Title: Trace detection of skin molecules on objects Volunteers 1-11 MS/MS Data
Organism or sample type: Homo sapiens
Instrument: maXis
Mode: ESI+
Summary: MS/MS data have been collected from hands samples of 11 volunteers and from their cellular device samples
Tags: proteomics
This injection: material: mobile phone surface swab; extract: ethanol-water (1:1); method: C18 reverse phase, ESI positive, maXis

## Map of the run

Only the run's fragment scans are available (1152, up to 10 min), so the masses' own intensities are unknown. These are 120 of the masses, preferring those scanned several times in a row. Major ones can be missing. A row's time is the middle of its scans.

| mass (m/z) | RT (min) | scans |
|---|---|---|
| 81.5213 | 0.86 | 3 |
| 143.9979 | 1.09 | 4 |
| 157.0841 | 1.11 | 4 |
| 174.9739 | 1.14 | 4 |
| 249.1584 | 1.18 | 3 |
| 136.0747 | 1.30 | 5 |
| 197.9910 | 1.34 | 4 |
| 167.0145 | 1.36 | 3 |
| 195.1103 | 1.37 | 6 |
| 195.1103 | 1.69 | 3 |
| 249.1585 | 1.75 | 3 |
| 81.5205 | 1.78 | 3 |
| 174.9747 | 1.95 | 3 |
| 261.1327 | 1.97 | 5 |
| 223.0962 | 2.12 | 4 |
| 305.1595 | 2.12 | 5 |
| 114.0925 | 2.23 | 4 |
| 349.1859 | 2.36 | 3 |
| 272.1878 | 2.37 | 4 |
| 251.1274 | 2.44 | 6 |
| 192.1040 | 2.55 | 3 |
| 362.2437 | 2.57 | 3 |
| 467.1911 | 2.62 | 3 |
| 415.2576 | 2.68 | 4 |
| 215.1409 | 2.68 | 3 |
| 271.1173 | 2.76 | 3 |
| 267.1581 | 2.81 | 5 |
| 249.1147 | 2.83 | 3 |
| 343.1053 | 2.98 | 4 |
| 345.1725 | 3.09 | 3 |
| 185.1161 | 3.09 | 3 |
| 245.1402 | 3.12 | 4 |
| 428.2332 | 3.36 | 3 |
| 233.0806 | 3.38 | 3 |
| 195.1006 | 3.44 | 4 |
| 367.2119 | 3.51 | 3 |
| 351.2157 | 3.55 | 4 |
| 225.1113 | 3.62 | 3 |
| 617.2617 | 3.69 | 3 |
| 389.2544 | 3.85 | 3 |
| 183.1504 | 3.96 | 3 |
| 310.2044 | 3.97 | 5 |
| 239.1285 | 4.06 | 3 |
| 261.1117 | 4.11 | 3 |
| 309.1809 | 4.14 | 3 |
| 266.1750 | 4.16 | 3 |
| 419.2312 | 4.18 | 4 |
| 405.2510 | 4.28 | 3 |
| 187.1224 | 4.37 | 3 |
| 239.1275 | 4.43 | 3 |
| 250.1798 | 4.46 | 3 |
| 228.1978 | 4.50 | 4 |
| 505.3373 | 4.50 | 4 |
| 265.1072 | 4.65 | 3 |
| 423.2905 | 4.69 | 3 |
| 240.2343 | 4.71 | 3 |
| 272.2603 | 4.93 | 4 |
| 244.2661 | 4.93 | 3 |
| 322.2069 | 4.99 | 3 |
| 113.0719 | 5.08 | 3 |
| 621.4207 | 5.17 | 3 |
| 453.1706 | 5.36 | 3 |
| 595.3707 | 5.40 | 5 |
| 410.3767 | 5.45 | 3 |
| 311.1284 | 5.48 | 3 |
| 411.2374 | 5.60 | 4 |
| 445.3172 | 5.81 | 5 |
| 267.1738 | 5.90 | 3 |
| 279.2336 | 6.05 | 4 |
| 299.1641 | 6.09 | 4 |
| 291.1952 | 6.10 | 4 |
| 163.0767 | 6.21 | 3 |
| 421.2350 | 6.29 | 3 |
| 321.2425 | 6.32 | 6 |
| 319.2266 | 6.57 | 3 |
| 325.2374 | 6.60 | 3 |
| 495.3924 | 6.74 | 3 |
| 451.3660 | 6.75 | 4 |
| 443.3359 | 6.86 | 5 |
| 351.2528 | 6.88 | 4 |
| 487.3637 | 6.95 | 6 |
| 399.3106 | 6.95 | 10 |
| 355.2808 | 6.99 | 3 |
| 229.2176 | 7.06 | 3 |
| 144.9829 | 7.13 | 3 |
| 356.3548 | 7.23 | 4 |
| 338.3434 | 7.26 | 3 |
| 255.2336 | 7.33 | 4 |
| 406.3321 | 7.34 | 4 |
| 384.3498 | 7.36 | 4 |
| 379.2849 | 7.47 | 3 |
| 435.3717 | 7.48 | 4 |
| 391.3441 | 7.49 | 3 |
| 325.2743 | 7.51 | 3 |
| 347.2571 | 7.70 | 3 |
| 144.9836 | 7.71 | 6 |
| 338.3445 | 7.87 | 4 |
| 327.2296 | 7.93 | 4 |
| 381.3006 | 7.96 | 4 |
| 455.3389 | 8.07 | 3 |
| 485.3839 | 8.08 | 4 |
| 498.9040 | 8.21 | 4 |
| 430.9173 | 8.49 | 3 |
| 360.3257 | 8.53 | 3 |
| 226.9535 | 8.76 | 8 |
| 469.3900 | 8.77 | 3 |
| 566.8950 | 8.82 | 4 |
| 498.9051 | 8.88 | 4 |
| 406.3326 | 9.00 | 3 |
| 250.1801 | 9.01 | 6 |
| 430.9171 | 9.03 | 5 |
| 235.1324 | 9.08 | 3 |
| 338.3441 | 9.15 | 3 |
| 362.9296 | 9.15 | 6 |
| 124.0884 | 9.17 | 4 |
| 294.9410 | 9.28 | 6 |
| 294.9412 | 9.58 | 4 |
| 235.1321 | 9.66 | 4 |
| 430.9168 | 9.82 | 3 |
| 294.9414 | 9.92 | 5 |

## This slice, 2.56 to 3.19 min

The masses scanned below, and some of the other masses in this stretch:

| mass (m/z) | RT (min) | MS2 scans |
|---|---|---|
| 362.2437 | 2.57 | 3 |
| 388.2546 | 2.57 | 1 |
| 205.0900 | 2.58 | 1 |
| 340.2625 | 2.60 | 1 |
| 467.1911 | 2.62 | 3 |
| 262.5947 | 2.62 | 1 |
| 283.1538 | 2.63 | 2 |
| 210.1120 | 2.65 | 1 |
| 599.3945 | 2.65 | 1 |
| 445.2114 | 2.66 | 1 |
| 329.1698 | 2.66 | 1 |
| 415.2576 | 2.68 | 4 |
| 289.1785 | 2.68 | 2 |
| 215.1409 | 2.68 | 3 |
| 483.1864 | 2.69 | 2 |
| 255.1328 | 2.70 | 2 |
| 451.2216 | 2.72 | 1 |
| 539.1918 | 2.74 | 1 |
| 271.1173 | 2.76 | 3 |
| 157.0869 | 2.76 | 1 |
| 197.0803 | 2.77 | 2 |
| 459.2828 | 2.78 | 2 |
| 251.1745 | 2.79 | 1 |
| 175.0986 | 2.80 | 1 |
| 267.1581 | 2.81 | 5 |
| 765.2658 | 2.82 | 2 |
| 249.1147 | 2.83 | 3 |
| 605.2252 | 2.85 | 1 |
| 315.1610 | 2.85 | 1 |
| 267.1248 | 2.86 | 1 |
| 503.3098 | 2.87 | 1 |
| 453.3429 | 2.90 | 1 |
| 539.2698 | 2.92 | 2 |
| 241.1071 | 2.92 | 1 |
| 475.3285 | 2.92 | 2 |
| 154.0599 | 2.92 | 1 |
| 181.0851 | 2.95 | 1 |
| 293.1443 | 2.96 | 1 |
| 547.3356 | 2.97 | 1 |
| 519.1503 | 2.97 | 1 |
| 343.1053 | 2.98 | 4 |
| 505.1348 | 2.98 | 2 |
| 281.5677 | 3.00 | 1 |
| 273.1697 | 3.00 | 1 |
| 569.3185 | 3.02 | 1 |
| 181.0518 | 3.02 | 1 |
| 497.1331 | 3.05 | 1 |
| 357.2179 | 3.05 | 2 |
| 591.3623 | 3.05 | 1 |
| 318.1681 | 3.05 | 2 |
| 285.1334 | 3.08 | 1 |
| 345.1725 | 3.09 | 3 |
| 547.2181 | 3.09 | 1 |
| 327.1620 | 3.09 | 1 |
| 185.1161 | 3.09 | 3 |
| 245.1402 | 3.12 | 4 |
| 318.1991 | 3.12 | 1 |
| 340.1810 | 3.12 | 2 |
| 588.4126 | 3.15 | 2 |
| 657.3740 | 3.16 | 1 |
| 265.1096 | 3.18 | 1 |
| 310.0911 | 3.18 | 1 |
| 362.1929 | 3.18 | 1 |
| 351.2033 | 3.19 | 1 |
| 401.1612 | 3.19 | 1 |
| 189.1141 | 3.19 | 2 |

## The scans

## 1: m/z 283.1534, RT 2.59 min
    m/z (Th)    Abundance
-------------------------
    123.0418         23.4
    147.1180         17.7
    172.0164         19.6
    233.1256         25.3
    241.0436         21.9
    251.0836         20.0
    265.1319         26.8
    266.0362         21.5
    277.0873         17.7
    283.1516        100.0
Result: Formula: undetermined. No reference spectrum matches.

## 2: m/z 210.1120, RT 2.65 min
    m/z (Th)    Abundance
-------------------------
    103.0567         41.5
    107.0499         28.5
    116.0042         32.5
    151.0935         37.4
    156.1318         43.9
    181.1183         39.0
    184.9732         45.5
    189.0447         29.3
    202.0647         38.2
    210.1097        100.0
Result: Ion formula C9H17NNaO3+; adduct and structure open. Another ion of the same compound would help confirm this. Much of the strong signal is not assigned to this ion.

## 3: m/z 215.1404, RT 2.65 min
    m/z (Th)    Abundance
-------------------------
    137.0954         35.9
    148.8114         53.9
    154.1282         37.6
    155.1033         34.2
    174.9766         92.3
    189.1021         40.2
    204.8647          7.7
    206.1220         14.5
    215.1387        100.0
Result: Best ion formula, uncertain: C10H19N2O3+. This scan alone may not settle the call. Much of the strong signal is not assigned to this ion.

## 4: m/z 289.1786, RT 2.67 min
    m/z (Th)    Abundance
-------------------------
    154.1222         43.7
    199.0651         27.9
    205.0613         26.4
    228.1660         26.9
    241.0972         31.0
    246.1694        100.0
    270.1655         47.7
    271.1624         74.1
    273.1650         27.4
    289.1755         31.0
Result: Neutral losses: HNCO to 246.1694. Formula: undetermined. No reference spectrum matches.

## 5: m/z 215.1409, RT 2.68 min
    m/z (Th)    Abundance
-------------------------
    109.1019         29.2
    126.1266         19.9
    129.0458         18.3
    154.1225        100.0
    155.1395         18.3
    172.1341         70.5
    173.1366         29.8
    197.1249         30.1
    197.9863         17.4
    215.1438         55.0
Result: Neutral losses: HNCO to 172.1341. By mass alone: 172.1341 C9H18NO2+, 109.1019 C8H13+. Formula: undetermined. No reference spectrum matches.

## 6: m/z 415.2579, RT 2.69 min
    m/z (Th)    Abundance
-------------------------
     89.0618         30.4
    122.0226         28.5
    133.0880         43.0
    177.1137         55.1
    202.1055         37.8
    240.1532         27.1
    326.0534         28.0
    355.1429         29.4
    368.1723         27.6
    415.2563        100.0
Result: Ion formula C18H39O10+; adduct and structure open. This scan alone may not settle the call. Much of the strong signal is not assigned to this ion.

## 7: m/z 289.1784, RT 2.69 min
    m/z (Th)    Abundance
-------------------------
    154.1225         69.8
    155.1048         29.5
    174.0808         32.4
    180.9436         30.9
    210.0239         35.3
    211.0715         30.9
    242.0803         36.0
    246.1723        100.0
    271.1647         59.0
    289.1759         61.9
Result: Best ion formula, uncertain: C13H25N2O5+. The call may need more than this one scan. Much of the strong signal is not assigned to this ion.

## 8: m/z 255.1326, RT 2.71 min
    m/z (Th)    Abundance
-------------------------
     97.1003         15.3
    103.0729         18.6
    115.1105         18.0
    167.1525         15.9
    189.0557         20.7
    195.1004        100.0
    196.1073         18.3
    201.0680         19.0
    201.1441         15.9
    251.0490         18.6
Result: By mass alone: 97.1003 C7H13+. Formula: undetermined. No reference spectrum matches.

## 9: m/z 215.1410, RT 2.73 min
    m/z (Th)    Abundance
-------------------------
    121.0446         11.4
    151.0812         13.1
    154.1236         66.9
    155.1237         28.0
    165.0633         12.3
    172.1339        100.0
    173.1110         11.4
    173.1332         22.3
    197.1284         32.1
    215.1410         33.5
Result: C10H19N2O3+; most likely C10H18N2O3 as [M+H]+. No structure assigned.
Ranked candidates for C10H18N2O3 [M+H]+: Dethiobiotin, CC1NC(=O)NC1CCCCCC(=O)O: 32% | something else: 68%
Peaks: m/z 154.1236 C9H16NO+ | m/z 172.1339 C9H18NO2+ | m/z 197.1284 C10H17N2O2+ | m/z 215.1410 C10H19N2O3+ precursor

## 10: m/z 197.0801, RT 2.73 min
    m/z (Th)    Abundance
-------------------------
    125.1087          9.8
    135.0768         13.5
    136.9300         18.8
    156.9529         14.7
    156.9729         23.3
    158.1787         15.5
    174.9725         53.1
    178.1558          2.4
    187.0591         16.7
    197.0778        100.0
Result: Ion formula C8H14NaO4+; adduct and structure open. Another ion of the same compound would help confirm this.

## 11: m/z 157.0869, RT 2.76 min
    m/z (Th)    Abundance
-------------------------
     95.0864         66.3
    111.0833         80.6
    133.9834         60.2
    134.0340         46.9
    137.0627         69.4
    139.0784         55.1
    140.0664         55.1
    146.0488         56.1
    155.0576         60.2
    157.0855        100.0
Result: Ion formula C8H13O3+; adduct and structure open. Another ion of the same compound would help confirm this. Much of the strong signal is not assigned to this ion.

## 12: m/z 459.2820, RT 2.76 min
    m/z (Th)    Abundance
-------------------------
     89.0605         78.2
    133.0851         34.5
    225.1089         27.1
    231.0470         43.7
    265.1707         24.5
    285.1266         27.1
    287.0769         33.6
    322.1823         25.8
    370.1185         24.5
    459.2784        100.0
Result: By mass alone: 89.0605 C4H9O2+. Formula: undetermined. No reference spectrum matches.

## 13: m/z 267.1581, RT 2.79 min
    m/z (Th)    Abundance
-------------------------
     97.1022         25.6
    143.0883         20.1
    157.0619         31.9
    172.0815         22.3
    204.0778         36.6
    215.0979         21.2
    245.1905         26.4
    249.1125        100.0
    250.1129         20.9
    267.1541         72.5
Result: By mass alone: 97.1022 C7H13+. Formula: undetermined. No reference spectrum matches.

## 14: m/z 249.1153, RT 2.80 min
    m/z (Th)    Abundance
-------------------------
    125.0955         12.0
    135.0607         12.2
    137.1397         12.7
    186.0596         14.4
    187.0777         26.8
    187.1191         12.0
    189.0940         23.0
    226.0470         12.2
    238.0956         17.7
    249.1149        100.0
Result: Formula: undetermined. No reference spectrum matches.

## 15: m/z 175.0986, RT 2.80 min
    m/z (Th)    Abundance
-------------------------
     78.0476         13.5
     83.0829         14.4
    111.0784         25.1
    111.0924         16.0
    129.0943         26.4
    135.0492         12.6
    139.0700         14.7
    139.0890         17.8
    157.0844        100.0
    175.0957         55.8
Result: C8H15O4+; most likely C8H14O4 as [M+H]+. No structure assigned.

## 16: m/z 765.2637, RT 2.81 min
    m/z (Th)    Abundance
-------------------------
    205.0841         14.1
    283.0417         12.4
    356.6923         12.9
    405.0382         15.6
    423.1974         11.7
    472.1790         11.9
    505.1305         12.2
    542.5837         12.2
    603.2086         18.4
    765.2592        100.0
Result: Best ion formula, uncertain: C34H46NaO18+.
Peaks: m/z 205.0841 C10H14NaO3+ | m/z 283.0417 C10H12NaO8+ | m/z 423.1974 C20H32NaO8+ | m/z 765.2592 C34H46NaO18+ precursor

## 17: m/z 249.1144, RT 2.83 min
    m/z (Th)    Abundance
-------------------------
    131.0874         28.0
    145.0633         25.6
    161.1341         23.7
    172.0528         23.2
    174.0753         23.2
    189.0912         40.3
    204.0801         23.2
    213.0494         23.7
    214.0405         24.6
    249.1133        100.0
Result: Best ion formula, uncertain: C14H17O4+. Much of the strong signal is not assigned to this ion.

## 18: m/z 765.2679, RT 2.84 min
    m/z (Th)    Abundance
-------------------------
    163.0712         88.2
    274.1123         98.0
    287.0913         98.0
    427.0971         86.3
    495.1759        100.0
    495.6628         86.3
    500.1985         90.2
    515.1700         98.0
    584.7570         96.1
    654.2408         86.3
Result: Best ion formula, uncertain: C34H46NaO18+. This scan alone may not settle the call.
Peaks: m/z 287.0913 C16H15O5+ | m/z 427.0971 C20H20NaO9+ | m/z 500.1985 C25H33NaO9+• | m/z 515.1700 C21H32NaO13+ | m/z 654.2408 C27H42O18+•

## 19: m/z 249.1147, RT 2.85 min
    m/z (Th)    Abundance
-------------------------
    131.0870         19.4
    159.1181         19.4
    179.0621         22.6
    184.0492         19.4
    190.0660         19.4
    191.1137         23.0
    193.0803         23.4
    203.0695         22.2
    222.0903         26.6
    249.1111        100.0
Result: Best ion formula, uncertain: C14H17O4+.

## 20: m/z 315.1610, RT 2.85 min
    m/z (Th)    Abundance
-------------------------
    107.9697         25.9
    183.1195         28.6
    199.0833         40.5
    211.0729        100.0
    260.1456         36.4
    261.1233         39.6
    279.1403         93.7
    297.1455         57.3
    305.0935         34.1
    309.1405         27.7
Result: C19H23O4+; most likely C19H22O4 as [M+H]+. No structure assigned. Much of the strong signal is not assigned to this ion.

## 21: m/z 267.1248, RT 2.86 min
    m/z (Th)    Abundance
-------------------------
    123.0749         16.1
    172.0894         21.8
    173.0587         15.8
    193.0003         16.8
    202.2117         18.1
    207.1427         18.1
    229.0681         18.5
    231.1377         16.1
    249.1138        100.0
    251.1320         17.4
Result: Best ion formula, uncertain: C14H19O5+. Much of the strong signal is not assigned to this ion.

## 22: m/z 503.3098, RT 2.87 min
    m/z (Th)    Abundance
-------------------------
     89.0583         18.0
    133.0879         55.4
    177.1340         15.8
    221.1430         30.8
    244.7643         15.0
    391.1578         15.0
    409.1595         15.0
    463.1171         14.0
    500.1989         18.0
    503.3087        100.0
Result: Ion formula C22H47O12+; adduct and structure open. This scan alone may not settle the call. Much of the strong signal is not assigned to this ion.

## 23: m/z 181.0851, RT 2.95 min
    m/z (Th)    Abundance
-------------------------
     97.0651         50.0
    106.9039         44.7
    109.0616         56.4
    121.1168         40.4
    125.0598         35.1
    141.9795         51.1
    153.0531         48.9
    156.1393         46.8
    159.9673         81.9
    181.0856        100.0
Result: Best ion formula, uncertain: C8H14NaO3+.

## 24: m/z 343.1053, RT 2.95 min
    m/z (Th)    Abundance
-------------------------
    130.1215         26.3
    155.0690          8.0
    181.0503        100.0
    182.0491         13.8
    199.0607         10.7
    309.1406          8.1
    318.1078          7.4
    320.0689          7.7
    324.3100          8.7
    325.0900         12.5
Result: Best ion formula, uncertain: C15H19O9+.
Peaks: m/z 181.0503 C9H9O4+ | m/z 199.0607 C9H11O5+ | m/z 325.0900 C15H17O8+

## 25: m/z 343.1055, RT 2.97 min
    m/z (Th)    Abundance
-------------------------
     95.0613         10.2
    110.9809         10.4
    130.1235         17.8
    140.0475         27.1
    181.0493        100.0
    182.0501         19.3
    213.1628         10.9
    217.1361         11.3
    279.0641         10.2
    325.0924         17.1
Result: Best ion formula, uncertain: C15H19O9+. This scan alone may not settle the call.
Peaks: m/z 140.0475 C7H8O3+• | m/z 181.0493 C9H9O4+ | m/z 325.0924 C15H17O8+

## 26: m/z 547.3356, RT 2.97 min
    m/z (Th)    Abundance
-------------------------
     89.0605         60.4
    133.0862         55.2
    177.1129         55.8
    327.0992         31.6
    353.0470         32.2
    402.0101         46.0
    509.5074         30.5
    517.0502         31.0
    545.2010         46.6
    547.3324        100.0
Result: Likely dodecaethylene glycol, OCCOCCOCCOCCOCCOCCOCCOCCOCCOCCOCCOCCO (C24H50O13, [M+H]+). Much of the strong signal is not assigned to this ion.

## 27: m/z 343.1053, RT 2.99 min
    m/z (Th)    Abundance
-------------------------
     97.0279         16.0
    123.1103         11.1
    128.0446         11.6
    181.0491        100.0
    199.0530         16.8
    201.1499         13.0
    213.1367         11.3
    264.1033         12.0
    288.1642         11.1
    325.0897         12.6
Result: Best ion formula, uncertain: C15H19O9+.
Peaks: m/z 97.0279 C5H5O2+ | m/z 181.0491 C9H9O4+ | m/z 325.0897 C15H17O8+

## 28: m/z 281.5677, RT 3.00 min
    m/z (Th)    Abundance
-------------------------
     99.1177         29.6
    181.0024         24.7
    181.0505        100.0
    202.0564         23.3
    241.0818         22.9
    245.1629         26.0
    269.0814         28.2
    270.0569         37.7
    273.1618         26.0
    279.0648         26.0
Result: Formula: undetermined. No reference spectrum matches.

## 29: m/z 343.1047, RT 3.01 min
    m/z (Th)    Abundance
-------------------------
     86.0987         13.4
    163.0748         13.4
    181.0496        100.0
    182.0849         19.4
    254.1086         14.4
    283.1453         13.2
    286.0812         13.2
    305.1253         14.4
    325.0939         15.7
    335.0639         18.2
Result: Best ion formula, uncertain: C15H19O9+. Much of the strong signal is not assigned to this ion.

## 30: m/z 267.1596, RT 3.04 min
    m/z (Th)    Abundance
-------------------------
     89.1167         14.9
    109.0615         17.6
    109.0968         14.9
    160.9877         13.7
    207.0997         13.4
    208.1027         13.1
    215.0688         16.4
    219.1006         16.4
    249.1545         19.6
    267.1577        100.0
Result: Best ion formula, uncertain: C13H24NaO4+. This scan alone may not settle the call. Much of the strong signal is not assigned to this ion.

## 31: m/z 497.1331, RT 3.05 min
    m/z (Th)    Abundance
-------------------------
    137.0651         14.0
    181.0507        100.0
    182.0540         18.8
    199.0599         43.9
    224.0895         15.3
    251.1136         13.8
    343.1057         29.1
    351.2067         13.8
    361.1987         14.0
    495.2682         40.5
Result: Best ion formula, uncertain: C22H25O13+.

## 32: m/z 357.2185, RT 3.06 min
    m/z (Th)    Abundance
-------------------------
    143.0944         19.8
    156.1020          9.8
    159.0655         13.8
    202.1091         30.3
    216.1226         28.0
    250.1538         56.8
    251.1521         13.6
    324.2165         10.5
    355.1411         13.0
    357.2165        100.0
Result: Formula: undetermined. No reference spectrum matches.

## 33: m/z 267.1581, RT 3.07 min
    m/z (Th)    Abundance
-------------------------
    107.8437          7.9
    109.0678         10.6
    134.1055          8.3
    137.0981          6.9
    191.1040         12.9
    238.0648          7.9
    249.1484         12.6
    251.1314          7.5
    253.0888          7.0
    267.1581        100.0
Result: Best ion formula, uncertain: C13H24NaO4+. This scan alone may not settle the call.

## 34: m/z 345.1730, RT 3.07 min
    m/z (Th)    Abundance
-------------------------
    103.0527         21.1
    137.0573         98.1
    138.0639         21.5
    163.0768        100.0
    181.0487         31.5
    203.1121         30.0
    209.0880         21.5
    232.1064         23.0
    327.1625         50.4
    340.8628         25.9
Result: Ion formula C20H25O5+; adduct and structure open. Much of the strong signal is not assigned to this ion.

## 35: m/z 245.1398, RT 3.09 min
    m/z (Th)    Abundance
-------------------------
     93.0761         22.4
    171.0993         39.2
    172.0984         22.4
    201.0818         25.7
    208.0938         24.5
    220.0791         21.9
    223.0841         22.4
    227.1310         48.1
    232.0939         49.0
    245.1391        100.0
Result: Best ion formula, uncertain: C12H21O5+. Much of the strong signal is not assigned to this ion.

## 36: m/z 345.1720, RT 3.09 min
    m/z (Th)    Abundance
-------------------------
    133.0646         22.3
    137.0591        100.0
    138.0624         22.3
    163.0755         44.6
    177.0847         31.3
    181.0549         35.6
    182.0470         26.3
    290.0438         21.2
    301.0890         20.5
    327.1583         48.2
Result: C20H25O5+; most likely C20H24O5 as [M+H]+. No structure assigned. Much of the strong signal is not assigned to this ion.

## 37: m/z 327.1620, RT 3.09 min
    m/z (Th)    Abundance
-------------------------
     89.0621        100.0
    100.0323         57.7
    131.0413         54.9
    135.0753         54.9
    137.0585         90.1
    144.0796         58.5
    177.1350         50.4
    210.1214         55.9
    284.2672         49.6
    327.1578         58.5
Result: Ion formula C20H23O4+; adduct and structure open. Another ion of the same compound would help confirm this. Much of the strong signal is not assigned to this ion.

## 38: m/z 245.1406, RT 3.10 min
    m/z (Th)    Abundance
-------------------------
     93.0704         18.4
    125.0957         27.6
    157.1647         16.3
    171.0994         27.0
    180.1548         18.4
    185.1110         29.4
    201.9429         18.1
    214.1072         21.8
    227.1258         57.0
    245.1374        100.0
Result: Best ion formula, uncertain: C12H21O5+. Much of the strong signal is not assigned to this ion.

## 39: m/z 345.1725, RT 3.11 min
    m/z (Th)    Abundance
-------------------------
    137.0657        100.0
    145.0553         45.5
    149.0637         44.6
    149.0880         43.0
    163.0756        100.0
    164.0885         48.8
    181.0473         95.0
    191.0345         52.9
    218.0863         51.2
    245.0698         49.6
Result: Ion formula C20H25O5+; adduct and structure open. This scan alone may not settle the call. Much of the strong signal is not assigned to this ion.

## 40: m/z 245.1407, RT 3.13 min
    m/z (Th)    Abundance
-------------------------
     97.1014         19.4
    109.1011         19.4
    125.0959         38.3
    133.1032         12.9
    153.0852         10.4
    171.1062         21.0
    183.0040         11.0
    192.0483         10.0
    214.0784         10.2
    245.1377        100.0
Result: Ion formula C12H21O5+; adduct and structure open.

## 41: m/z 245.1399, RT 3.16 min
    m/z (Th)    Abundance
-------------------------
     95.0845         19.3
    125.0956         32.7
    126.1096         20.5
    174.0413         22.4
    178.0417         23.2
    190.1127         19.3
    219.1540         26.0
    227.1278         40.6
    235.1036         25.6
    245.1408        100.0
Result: Neutral losses: H2O to 227.1278. Formula: undetermined. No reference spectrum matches.

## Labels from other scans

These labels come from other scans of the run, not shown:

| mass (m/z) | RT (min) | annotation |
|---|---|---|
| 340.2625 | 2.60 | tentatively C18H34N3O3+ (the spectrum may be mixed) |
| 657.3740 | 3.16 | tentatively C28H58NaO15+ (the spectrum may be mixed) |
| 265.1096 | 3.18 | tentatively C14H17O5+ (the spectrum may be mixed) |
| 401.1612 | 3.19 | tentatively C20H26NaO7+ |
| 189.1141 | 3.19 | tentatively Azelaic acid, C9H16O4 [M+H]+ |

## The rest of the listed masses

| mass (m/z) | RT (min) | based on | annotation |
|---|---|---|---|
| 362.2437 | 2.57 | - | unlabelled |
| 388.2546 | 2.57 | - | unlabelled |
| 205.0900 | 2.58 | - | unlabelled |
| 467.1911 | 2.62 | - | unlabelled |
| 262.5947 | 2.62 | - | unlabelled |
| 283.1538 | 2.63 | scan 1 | unlabelled |
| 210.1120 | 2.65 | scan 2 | probably C9H17NNaO3+ (the spectrum may be mixed) |
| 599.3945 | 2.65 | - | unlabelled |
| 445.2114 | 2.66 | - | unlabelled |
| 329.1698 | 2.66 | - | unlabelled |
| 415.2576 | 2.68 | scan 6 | probably C18H39O10+ (the spectrum may be mixed), in a PEG-type series, so probably a contaminant |
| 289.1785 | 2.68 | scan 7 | tentatively C13H25N2O5+ (the spectrum may be mixed) |
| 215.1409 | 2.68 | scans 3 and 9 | probably C10H18N2O3 [M+H]+ |
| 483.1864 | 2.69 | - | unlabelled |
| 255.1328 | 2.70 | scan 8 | unlabelled |
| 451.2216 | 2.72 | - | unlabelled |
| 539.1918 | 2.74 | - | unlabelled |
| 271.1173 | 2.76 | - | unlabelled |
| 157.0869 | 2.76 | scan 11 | probably C8H13O3+ (the spectrum may be mixed) |
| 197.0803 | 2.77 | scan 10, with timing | probably [M+Na]+ of the molecule that gives 175.0986 (C8H14O4) |
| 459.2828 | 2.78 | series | probably a PEG-type polymer or detergent, one of a series 44.026 Da apart in neutral mass |
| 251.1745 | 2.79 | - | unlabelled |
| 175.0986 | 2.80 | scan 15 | probably C8H14O4 [M+H]+ |
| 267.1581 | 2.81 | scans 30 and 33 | tentatively C13H24NaO4+ (the spectrum may be mixed) |
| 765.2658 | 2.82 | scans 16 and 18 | tentatively C34H46NaO18+ |
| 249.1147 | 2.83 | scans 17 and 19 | tentatively C14H17O4+ (the spectrum may be mixed) |
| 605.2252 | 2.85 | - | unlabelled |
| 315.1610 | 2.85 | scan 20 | probably C19H22O4 [M+H]+ (the spectrum may be mixed) |
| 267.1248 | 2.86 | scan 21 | tentatively C14H19O5+ (the spectrum may be mixed) |
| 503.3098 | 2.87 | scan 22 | probably C22H47O12+ (the spectrum may be mixed), in a PEG-type series, so probably a contaminant |
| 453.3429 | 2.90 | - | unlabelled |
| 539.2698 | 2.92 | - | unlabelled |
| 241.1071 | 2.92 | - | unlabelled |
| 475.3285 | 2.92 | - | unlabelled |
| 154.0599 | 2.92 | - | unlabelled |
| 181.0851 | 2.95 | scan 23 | tentatively C8H14NaO3+ |
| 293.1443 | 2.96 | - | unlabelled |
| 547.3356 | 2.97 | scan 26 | likely dodecaethylene glycol, C24H50O13 [M+H]+ (the spectrum may be mixed), usually a lab contaminant |
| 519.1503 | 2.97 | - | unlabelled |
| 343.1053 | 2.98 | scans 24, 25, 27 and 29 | tentatively C15H19O9+ |
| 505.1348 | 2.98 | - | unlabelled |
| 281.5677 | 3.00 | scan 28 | unlabelled |
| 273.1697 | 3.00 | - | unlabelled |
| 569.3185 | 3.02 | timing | probably [M+Na]+ of the molecule that gives 547.3356 (likely dodecaethylene glycol), usually a lab contaminant |
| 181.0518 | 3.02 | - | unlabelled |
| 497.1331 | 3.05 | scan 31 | tentatively C22H25O13+ |
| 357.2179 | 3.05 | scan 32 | unlabelled |
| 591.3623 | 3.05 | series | probably a PEG-type polymer or detergent, one of a series 44.026 Da apart in neutral mass |
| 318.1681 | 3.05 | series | probably a PEG-type polymer or detergent, one of a series 44.026 Da apart in neutral mass |
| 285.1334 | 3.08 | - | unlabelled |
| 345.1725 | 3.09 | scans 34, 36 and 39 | probably C20H24O5 [M+H]+ (the spectrum may be mixed) |
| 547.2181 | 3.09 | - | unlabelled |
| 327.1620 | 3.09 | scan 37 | probably C20H23O4+ (the spectrum may be mixed) |
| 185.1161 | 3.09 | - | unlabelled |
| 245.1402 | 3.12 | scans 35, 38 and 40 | tentatively C12H21O5+ (the spectrum may be mixed) |
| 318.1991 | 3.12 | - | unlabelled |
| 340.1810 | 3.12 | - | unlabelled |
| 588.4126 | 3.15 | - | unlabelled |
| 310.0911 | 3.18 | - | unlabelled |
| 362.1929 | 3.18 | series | probably a PEG-type polymer or detergent, one of a series 44.026 Da apart in neutral mass |
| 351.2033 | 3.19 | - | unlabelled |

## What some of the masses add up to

- At 2.80 min, 2 masses probably come from one molecule, C8H14O4: 175.0986 [M+H]+ and 197.0803 [M+Na]+.
- At 2.97 min, 2 masses probably come from one molecule, likely dodecaethylene glycol (C24H50O13), usually a lab contaminant: 547.3356 [M+H]+ and 569.3185 [M+Na]+.